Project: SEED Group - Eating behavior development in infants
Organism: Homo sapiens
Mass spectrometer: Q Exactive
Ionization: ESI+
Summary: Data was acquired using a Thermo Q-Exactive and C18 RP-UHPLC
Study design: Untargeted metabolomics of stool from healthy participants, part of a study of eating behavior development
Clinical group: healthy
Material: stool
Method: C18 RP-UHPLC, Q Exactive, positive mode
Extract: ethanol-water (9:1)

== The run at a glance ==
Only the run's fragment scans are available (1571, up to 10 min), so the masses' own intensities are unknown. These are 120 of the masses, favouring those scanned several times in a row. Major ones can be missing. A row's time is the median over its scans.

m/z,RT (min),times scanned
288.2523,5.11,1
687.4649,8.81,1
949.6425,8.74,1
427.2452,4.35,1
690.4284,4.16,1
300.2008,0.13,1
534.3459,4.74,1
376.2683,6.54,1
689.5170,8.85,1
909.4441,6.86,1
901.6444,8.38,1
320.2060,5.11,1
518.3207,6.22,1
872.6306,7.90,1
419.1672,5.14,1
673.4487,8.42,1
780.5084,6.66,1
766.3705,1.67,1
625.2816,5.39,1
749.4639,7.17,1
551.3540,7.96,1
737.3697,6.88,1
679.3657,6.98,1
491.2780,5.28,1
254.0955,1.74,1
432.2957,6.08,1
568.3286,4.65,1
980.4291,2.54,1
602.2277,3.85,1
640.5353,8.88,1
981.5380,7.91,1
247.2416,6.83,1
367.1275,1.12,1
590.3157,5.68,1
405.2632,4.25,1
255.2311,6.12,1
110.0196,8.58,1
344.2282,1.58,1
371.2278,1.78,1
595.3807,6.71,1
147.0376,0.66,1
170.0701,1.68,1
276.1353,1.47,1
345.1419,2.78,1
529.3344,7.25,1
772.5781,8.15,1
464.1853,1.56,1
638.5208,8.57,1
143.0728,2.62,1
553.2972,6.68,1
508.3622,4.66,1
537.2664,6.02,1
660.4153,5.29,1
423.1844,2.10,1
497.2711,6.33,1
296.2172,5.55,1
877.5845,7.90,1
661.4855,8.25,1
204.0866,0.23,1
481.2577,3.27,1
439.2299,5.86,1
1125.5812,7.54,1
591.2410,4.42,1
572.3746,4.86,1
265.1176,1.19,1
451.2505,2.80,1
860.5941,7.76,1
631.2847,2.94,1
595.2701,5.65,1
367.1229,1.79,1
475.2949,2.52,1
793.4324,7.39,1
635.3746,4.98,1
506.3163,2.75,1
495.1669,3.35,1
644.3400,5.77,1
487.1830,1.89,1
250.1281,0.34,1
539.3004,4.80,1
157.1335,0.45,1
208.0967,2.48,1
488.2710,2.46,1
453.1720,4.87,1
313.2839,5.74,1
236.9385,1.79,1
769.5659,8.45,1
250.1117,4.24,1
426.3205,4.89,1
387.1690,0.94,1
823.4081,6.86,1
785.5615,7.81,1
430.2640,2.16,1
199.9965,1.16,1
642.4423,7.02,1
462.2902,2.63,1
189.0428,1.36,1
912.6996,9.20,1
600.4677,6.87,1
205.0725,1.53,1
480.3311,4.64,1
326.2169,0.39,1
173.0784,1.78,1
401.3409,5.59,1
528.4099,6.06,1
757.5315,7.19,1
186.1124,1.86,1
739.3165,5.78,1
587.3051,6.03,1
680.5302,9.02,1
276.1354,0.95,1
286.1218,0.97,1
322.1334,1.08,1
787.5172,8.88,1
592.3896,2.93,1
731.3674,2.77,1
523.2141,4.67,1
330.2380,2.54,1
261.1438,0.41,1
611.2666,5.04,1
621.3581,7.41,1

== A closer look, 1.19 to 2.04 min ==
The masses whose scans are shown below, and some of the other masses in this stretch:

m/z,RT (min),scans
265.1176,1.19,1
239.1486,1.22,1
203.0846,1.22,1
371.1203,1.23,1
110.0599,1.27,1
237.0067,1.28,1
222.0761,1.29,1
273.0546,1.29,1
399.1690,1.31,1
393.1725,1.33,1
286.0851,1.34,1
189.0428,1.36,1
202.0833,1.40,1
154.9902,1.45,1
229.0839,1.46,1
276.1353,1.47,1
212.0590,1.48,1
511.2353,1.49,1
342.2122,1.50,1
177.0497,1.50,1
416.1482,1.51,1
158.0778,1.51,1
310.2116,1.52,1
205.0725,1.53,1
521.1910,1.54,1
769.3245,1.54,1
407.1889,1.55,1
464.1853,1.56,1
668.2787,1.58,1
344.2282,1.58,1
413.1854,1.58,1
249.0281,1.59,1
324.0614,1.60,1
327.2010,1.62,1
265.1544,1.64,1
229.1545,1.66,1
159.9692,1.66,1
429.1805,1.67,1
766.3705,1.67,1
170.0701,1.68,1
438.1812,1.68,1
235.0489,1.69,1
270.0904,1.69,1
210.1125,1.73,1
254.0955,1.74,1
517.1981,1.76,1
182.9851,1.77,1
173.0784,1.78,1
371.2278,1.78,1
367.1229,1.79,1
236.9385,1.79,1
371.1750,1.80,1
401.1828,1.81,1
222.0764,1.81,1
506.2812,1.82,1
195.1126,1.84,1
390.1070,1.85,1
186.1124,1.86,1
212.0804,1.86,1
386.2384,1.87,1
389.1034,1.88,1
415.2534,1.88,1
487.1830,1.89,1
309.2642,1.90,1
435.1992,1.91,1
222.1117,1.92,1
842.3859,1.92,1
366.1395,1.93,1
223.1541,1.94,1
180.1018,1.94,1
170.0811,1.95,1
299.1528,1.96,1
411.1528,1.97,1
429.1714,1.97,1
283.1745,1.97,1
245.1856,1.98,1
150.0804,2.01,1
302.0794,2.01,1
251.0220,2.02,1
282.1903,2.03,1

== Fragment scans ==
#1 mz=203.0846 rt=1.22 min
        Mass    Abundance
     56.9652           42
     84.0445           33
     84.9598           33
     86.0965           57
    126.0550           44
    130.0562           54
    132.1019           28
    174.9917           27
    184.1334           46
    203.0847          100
Fragments with one fitting formula: 126.0550 C6H8NO2+, 86.0965 C5H12N+, 84.0445 C4H6NO+. Possible markers: 86.0965 (leucine or isoleucine immonium), 84.0445 (glutamate or glutamine fragment). Formula: undetermined. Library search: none.

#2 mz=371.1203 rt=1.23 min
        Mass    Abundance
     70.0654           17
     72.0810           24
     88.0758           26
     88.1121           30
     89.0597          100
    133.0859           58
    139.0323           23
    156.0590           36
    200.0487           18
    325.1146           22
Precursor loses CH2O2 to 325.1146. Fragments with one fitting formula: 89.0597 C4H9O2+, 88.1121 C5H14N+, 88.0758 C4H10NO+, 72.0810 C4H10N+, 70.0654 C4H8N+. Possible markers: 89.0597 (polyethylene glycol unit), 70.0654 (proline immonium). Tentative formulas, best first: C15H23N4O3S2+, score 0.27. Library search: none.

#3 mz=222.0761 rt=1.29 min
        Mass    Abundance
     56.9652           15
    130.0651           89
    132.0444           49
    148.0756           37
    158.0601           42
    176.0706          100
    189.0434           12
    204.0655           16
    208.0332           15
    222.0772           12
Ion C11H12NO4+, likely [M+H]+ of C11H11NO4; structure open. Estimated probability 0.96.
Peaks: 130.0651 = C9H8N+ loss of C2H4O4 | 132.0444 = C8H6NO+ loss of C3H6O3 | 148.0756 = C9H10NO+ loss of C2H2O3 | 158.0601 = C10H8NO+ loss of CH2O2 + H2O | 176.0706 = C10H10NO2+ loss of CH2O2 | 204.0655 = C11H10NO3+ loss of H2O | 222.0772 = precursor

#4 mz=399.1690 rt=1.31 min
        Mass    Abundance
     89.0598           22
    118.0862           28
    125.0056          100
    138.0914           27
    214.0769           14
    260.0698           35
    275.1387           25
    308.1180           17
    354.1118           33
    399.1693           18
Ion C17H27N4O5S+, likely [M+H]+ of C17H26N4O5S; structure open. Estimated probability 0.94. Likely class: Organonitrogen compounds.
Peaks: 118.0862 = C5H12NO2+ | 125.0056 = C6H5OS+ | 138.0914 = C8H12NO+ | 260.0698 = C9H14N3O4S+ | 275.1387 = C15H19N2O3+ | 308.1180 = C15H20N2O3S+• | 354.1118 = C15H20N3O5S+ loss of C2H7N | 399.1693 = precursor

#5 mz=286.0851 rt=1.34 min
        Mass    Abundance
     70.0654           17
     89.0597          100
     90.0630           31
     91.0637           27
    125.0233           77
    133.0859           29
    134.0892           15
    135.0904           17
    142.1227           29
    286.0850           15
Fragments with one fitting formula: 142.1227 C8H16NO+, 125.0233 C6H5O3+, 89.0597 C4H9O2+, 70.0654 C4H8N+. Possible markers: 89.0597 (polyethylene glycol unit), 70.0654 (proline immonium). Formula: undetermined. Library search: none.

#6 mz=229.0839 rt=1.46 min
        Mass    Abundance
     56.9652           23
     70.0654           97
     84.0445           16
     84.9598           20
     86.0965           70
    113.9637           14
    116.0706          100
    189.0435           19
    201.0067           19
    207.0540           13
Fragments with one fitting formula: 86.0965 C5H12N+, 84.0445 C4H6NO+, 70.0654 C4H8N+. Possible markers: 86.0965 (leucine or isoleucine immonium), 84.0445 (glutamate or glutamine fragment), 70.0654 (proline immonium). Formula: undetermined. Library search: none.

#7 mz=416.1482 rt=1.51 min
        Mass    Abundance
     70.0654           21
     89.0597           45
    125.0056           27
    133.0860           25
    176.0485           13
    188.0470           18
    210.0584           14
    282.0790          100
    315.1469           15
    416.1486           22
Tentative formulas, best first: C17H26N3O7S+, score 0.72. Top candidate: [M+H]+ of C17H25N3O7S. Assuming C17H26N3O7S+: fragment formulas: 282.0790 C13H16NO4S+, 210.0584 C10H12NO2S+, 125.0056 C6H5OS+, 89.0597 C4H9O2+, 70.0654 C4H8N+. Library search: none.

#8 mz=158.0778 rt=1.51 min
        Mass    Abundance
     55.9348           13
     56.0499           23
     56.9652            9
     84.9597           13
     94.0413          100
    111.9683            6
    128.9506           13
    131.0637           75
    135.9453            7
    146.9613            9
Formula: undetermined. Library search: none.

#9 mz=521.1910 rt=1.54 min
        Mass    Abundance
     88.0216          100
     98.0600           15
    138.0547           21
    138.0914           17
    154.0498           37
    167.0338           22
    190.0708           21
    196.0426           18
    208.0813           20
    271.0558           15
Fragments with one fitting formula: 154.0498 C7H8NO3+, 138.0914 C8H12NO+, 138.0547 C7H8NO2+, 98.0600 C5H8NO+. Formula: undetermined. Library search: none.

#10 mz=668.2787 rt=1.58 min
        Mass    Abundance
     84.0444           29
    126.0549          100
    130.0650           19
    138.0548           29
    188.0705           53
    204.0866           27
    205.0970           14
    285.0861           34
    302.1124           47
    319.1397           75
Ion C29H42N5O13+, likely [M+H]+ of C29H41N5O13; structure open. Estimated probability 0.92.
Peaks: 84.0444 = C4H6NO+ | 126.0549 = C6H8NO2+ | 130.0650 = C9H8N+ | 138.0548 = C7H8NO2+ | 188.0705 = C11H10NO2+ | 204.0866 = C8H14NO5+ | 205.0970 = C11H13N2O2+ | 285.0861 = C15H13N2O4+ | 302.1124 = C15H16N3O4+

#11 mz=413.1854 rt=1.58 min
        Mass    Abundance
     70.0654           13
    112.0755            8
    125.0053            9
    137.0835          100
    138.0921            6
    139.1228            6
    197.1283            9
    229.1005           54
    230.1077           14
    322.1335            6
Fragments with one fitting formula: 139.1228 C8H15N2+, 112.0755 C6H10NO+, 70.0654 C4H8N+. Formula: undetermined. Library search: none.

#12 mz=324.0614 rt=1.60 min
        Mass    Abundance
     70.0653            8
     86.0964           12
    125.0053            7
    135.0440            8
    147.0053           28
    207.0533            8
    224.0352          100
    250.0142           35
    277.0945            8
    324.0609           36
Fragments with one fitting formula: 86.0964 C5H12N+, 70.0653 C4H8N+. Formula: undetermined. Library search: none.

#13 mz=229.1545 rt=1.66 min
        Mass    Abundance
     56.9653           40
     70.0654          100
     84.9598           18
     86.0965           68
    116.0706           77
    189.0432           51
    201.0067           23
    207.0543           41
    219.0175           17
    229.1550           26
Ion C11H21N2O3+, likely [M+H]+ of C11H20N2O3; structure open. Estimated probability 0.96. Likely class: Carboxylic acids and derivatives.
Peaks: 70.0654 = C4H8N+ | 86.0965 = C5H12N+ | 116.0706 = C5H10NO2+ | 229.1550 = precursor
Structure candidates for C11H20N2O3 [M+H]+, most likely first: 0.23 Leucylproline, CC(C)CC(N)C(=O)N1CCCC1C(=O)O | 0.06 H-Ile-Pro-OH, CCC(C)C(N)C(=O)N1CCCC1C(=O)O | 0.71 not listed

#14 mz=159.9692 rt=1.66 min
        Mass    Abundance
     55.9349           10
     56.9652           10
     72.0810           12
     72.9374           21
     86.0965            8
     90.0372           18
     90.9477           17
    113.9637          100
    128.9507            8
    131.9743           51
Reads as inorganic or metal-containing ion. Estimated probability 0.80.

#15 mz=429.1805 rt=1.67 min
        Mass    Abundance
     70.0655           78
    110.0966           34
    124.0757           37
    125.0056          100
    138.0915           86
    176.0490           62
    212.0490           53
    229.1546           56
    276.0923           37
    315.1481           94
Fragments with one fitting formula: 138.0915 C8H12NO+, 124.0757 C7H10NO+, 110.0966 C7H12N+, 70.0655 C4H8N+. Possible markers: 70.0655 (proline immonium). Formula: undetermined. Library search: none.

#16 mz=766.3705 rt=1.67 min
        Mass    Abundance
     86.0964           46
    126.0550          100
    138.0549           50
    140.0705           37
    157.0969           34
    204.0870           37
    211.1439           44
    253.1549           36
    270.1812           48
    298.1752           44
Fragments with one fitting formula: 157.0969 C7H13N2O2+, 140.0705 C7H10NO2+, 138.0549 C7H8NO2+, 126.0550 C6H8NO2+, 86.0964 C5H12N+. Possible markers: 86.0964 (leucine or isoleucine immonium). Formula: undetermined. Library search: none.

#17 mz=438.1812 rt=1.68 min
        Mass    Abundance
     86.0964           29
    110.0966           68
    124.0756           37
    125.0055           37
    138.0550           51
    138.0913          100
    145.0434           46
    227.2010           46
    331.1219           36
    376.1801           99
Fragments with one fitting formula: 138.0913 C8H12NO+, 138.0550 C7H8NO2+, 124.0756 C7H10NO+, 110.0966 C7H12N+, 86.0964 C5H12N+. Possible markers: 86.0964 (leucine or isoleucine immonium). Formula: undetermined. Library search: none.

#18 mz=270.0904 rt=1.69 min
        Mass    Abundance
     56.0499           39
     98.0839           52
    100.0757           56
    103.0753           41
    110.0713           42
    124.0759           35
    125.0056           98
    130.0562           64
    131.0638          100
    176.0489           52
Tentative formulas, best first: C11H16N3O3S+, score 0.71. Top candidate: [M+H]+ of C11H15N3O3S. Assuming C11H16N3O3S+: peaks explained: 176.0489 C5H10N3O2S+, 131.0638 C5H11N2S+, 125.0056 C6H5OS+, 124.0759 C7H10NO+, 110.0713 C5H8N3+, 103.0753 C5H11O2+, 100.0757 C5H10NO+, 56.0499 C3H6N+. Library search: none.

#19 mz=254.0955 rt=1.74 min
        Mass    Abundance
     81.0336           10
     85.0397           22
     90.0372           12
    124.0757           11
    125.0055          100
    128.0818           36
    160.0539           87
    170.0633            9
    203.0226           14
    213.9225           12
Ion C11H16N3O2S+, likely [M+H]+ of C11H15N3O2S; structure open. Estimated probability 0.70.
Peaks: 81.0336 = C5H5O+ | 85.0397 = C3H5N2O+ | 90.0372 = C3H8NS+ | 124.0757 = C7H10NO+ | 125.0055 = C6H5OS+ | 128.0818 = C5H10N3O+ | 160.0539 = C5H10N3OS+ loss of C6H6O | 170.0633 = C8H12NOS+ loss of C3H4N2O

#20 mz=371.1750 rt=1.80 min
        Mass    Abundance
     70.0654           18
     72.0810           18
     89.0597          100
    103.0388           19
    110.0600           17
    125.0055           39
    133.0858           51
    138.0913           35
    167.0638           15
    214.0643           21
Ion C16H27N4O4S+, likely [M+H]+ of C16H26N4O4S; structure open. This scan alone may not settle the call. Estimated probability 0.80.
Peaks: 70.0654 = C4H8N+ | 72.0810 = C4H10N+ | 103.0388 = C4H7O3+ | 110.0600 = C6H8NO+ | 125.0055 = C6H5OS+ | 138.0913 = C8H12NO+ | 167.0638 = C8H11N2S+ | 214.0643 = C8H12N3O2S+

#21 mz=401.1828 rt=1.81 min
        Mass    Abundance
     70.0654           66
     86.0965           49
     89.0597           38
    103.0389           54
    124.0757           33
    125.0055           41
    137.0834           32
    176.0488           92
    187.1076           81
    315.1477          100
Fragments with one fitting formula: 124.0757 C7H10NO+, 103.0389 C4H7O3+, 89.0597 C4H9O2+, 86.0965 C5H12N+, 70.0654 C4H8N+. Possible markers: 89.0597 (polyethylene glycol unit), 86.0965 (leucine or isoleucine immonium), 70.0654 (proline immonium). Tentative formulas, best first: C18H30N2O6P+, score 0.33. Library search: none.

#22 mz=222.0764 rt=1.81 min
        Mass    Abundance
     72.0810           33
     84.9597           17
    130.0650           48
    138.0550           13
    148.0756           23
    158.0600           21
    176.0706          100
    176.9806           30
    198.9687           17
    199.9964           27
Ion C11H12NO4+, likely [M+H]+ of C11H11NO4; structure open. Estimated probability 0.95.
Peaks: 130.0650 = C9H8N+ loss of C2H4O4 | 138.0550 = C7H8NO2+ loss of C4H4O2 | 148.0756 = C9H10NO+ loss of C2H2O3 | 158.0600 = C10H8NO+ loss of CH2O2 + H2O | 176.0706 = C10H10NO2+ loss of CH2O2

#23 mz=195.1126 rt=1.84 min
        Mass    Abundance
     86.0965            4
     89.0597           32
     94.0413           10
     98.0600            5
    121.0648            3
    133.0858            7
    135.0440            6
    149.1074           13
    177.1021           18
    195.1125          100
The ion is C10H15N2O2+. Estimated probability 0.98.
Peaks: 86.0965 = C5H12N+ | 94.0413 = C6H6O+• | 98.0600 = C5H8NO+ loss of C5H7NO | 121.0648 = C8H9O+ loss of C2H6N2O | 135.0440 = C8H7O2+ loss of C2H8N2 | 149.1074 = C9H13N2+ loss of CH2O2 | 177.1021 = C10H13N2O+ loss of H2O | 195.1125 = precursor
Structure candidates for C10H14N2O2 [M+H]+, most likely first: 0.12 Laccarin, CC(O)=C1C(O)=NC2C1=NCCC2C | 0.06 Cc1nc(C)c(CCC(=O)O)nc1C (in silico) | 0.82 not listed

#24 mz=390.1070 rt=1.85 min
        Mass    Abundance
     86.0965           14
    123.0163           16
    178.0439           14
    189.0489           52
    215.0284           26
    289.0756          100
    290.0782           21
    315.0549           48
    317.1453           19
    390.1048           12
Fragments with one fitting formula: 86.0965 C5H12N+. Formula: undetermined. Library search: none.

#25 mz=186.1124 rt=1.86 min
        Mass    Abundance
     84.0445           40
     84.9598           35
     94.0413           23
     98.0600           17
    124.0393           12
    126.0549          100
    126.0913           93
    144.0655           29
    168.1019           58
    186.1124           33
The ion is C9H16NO3+. Estimated probability 0.98.
Peaks: 84.0445 = C4H6NO+ | 94.0413 = C6H6O+• | 98.0600 = C5H8NO+ loss of C4H8O2 | 124.0393 = C6H6NO2+ | 126.0549 = C6H8NO2+ loss of C3H8O | 126.0913 = C7H12NO+ loss of C2H4O2 | 144.0655 = C6H10NO3+ loss of C3H6 | 168.1019 = C9H14NO2+ loss of H2O | 186.1124 = precursor

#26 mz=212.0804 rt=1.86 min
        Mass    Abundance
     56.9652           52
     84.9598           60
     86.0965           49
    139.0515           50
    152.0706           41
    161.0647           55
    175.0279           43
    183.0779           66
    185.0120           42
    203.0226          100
Fragments with one fitting formula: 152.0706 C8H10NO2+. Formula: undetermined. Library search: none.

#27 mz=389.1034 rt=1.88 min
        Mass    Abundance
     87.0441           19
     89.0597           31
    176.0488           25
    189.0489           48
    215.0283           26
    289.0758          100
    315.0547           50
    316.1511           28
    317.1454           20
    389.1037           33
Fragments with one fitting formula: 89.0597 C4H9O2+, 87.0441 C4H7O2+. Possible markers: 89.0597 (polyethylene glycol unit). Formula: undetermined. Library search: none.

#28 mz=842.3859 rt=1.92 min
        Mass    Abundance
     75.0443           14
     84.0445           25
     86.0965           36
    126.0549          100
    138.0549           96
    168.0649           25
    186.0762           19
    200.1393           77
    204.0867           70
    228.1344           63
Fragments with one fitting formula: 138.0549 C7H8NO2+, 126.0549 C6H8NO2+, 86.0965 C5H12N+, 84.0445 C4H6NO+, 75.0443 C3H7O2+. Possible markers: 86.0965 (leucine or isoleucine immonium), 84.0445 (glutamate or glutamine fragment). Formula: undetermined. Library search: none.

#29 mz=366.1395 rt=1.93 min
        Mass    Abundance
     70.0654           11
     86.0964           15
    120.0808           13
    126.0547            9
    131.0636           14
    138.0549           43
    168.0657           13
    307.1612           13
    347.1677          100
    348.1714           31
Ion formula probably C14H24NO10+.

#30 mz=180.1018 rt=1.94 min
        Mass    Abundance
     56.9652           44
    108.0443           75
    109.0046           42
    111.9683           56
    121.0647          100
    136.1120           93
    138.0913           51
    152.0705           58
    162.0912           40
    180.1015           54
Ion C10H14NO2+, likely [M+H]+ of C10H13NO2; structure open. Estimated probability 0.92.
Peaks: 108.0443 = C6H6NO+ loss of C4H8O | 121.0647 = C8H9O+ loss of C2H5NO | 136.1120 = C9H14N+ loss of CO2 | 138.0913 = C8H12NO+ loss of C2H2O | 152.0705 = C8H10NO2+ loss of C2H4 | 162.0912 = C10H12NO+ loss of H2O | 180.1015 = precursor

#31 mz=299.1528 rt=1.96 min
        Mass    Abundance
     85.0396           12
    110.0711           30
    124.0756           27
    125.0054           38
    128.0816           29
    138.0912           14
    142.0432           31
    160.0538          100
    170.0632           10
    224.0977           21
Ion C13H23N4O2S+, likely [M+H]+ of C13H22N4O2S; structure open. Estimated probability 0.91.
Peaks: 85.0396 = C3H5N2O+ | 110.0711 = C5H8N3+ | 124.0756 = C7H10NO+ | 125.0054 = C6H5OS+ | 128.0816 = C5H10N3O+ | 138.0912 = C8H12NO+ | 142.0432 = C5H8N3S+ | 160.0538 = C5H10N3OS+ | 170.0632 = C8H12NOS+ | 224.0977 = C11H16N2OS+•

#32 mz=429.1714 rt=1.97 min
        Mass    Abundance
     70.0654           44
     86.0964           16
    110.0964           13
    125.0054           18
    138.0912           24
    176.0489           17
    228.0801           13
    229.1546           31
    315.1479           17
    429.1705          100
Fragments with one fitting formula: 138.0912 C8H12NO+, 110.0964 C7H12N+, 86.0964 C5H12N+, 70.0654 C4H8N+. Possible markers: 86.0964 (leucine or isoleucine immonium), 70.0654 (proline immonium). Formula: undetermined. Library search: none.

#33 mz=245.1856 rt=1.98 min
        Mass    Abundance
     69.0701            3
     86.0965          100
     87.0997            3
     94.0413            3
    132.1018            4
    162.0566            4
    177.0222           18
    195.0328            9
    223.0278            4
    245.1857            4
C12H24N2O3, [M+H]+: Leucylleucine or an isomer (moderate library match). CC(C)CC(N)C(=O)NC(CC(C)C)C(=O)O The isomer H-Leu-Ile-OH (CCC(C)C(NC(=O)C(N)CC(C)C)C(=O)O) fits about as well.
Peaks: 86.0965 = C5H12N+ | 132.1018 = C6H14NO2+ | 245.1857 = precursor

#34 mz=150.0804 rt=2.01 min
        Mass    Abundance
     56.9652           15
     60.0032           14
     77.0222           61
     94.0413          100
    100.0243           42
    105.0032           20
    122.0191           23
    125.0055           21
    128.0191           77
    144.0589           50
Formula: undetermined. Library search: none.

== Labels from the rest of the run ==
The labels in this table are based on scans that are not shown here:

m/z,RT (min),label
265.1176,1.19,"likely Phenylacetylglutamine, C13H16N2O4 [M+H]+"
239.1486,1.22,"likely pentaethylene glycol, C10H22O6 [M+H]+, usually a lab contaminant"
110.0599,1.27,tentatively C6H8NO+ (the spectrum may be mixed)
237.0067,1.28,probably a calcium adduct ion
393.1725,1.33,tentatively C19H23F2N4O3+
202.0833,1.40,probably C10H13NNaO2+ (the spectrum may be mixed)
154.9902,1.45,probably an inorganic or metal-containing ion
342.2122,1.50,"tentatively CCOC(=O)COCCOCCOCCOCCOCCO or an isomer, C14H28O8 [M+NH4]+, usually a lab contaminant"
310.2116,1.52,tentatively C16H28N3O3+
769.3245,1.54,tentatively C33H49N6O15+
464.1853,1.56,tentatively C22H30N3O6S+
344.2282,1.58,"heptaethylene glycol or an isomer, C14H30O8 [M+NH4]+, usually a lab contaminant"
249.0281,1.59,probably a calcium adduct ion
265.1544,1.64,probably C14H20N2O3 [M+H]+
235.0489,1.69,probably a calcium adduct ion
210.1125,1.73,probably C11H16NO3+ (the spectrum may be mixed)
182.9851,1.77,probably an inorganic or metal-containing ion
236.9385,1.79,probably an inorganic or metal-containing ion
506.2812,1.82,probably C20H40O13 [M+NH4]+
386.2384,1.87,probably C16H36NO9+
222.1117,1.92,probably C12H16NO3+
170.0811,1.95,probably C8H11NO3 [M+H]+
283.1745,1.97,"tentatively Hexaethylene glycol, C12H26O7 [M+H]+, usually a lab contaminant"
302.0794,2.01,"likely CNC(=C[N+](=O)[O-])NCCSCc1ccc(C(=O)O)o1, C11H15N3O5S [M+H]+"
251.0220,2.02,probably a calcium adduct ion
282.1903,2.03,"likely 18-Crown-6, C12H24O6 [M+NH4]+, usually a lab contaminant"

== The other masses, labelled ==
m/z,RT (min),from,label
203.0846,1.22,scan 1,unassigned
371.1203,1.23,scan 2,unassigned
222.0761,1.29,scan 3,probably C11H11NO4 [M+H]+
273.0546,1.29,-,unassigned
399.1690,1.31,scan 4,probably C17H26N4O5S [M+H]+
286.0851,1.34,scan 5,unassigned
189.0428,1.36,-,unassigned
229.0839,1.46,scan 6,unassigned
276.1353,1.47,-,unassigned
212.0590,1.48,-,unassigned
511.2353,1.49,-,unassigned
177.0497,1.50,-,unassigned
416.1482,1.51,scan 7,unassigned
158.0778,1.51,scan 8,unassigned
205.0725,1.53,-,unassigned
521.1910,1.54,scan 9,unassigned
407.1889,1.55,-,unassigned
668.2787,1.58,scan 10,probably C29H41N5O13 [M+H]+
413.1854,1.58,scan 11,unassigned
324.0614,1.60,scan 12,unassigned
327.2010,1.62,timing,"probably [M+H]+ of the molecule that gives 344.2282 (heptaethylene glycol or an isomer), usually a lab contaminant"
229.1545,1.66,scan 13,probably C11H20N2O3 [M+H]+
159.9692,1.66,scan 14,probably an inorganic or metal-containing ion
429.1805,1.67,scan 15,unassigned
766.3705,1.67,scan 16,unassigned
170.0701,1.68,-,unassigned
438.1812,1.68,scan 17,unassigned
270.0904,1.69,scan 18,unassigned
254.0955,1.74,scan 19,probably C11H15N3O2S [M+H]+
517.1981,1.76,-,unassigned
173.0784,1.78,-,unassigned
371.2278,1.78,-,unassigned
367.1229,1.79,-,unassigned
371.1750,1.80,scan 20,probably C16H26N4O4S [M+H]+
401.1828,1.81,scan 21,unassigned
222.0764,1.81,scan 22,probably C11H11NO4 [M+H]+
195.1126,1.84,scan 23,C10H15N2O2+
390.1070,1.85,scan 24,unassigned
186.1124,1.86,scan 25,C9H16NO3+
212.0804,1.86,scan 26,unassigned
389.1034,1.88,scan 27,unassigned
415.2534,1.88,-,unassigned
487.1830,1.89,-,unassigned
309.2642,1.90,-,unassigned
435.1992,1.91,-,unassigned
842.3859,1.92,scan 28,unassigned
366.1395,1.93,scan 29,tentatively C14H24NO10+
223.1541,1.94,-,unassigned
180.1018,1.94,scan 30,probably C10H13NO2 [M+H]+
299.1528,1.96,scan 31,probably C13H22N4O2S [M+H]+
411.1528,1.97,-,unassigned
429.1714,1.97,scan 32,unassigned
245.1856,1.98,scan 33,"tentatively Leucylleucine or an isomer, C12H24N2O3 [M+H]+"
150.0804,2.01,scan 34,unassigned

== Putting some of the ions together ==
- At 1.58 min, 2 masses probably come from one molecule, heptaethylene glycol or an isomer (C14H30O8), usually a lab contaminant: 344.2282 [M+NH4]+ and 327.2010 [M+H]+.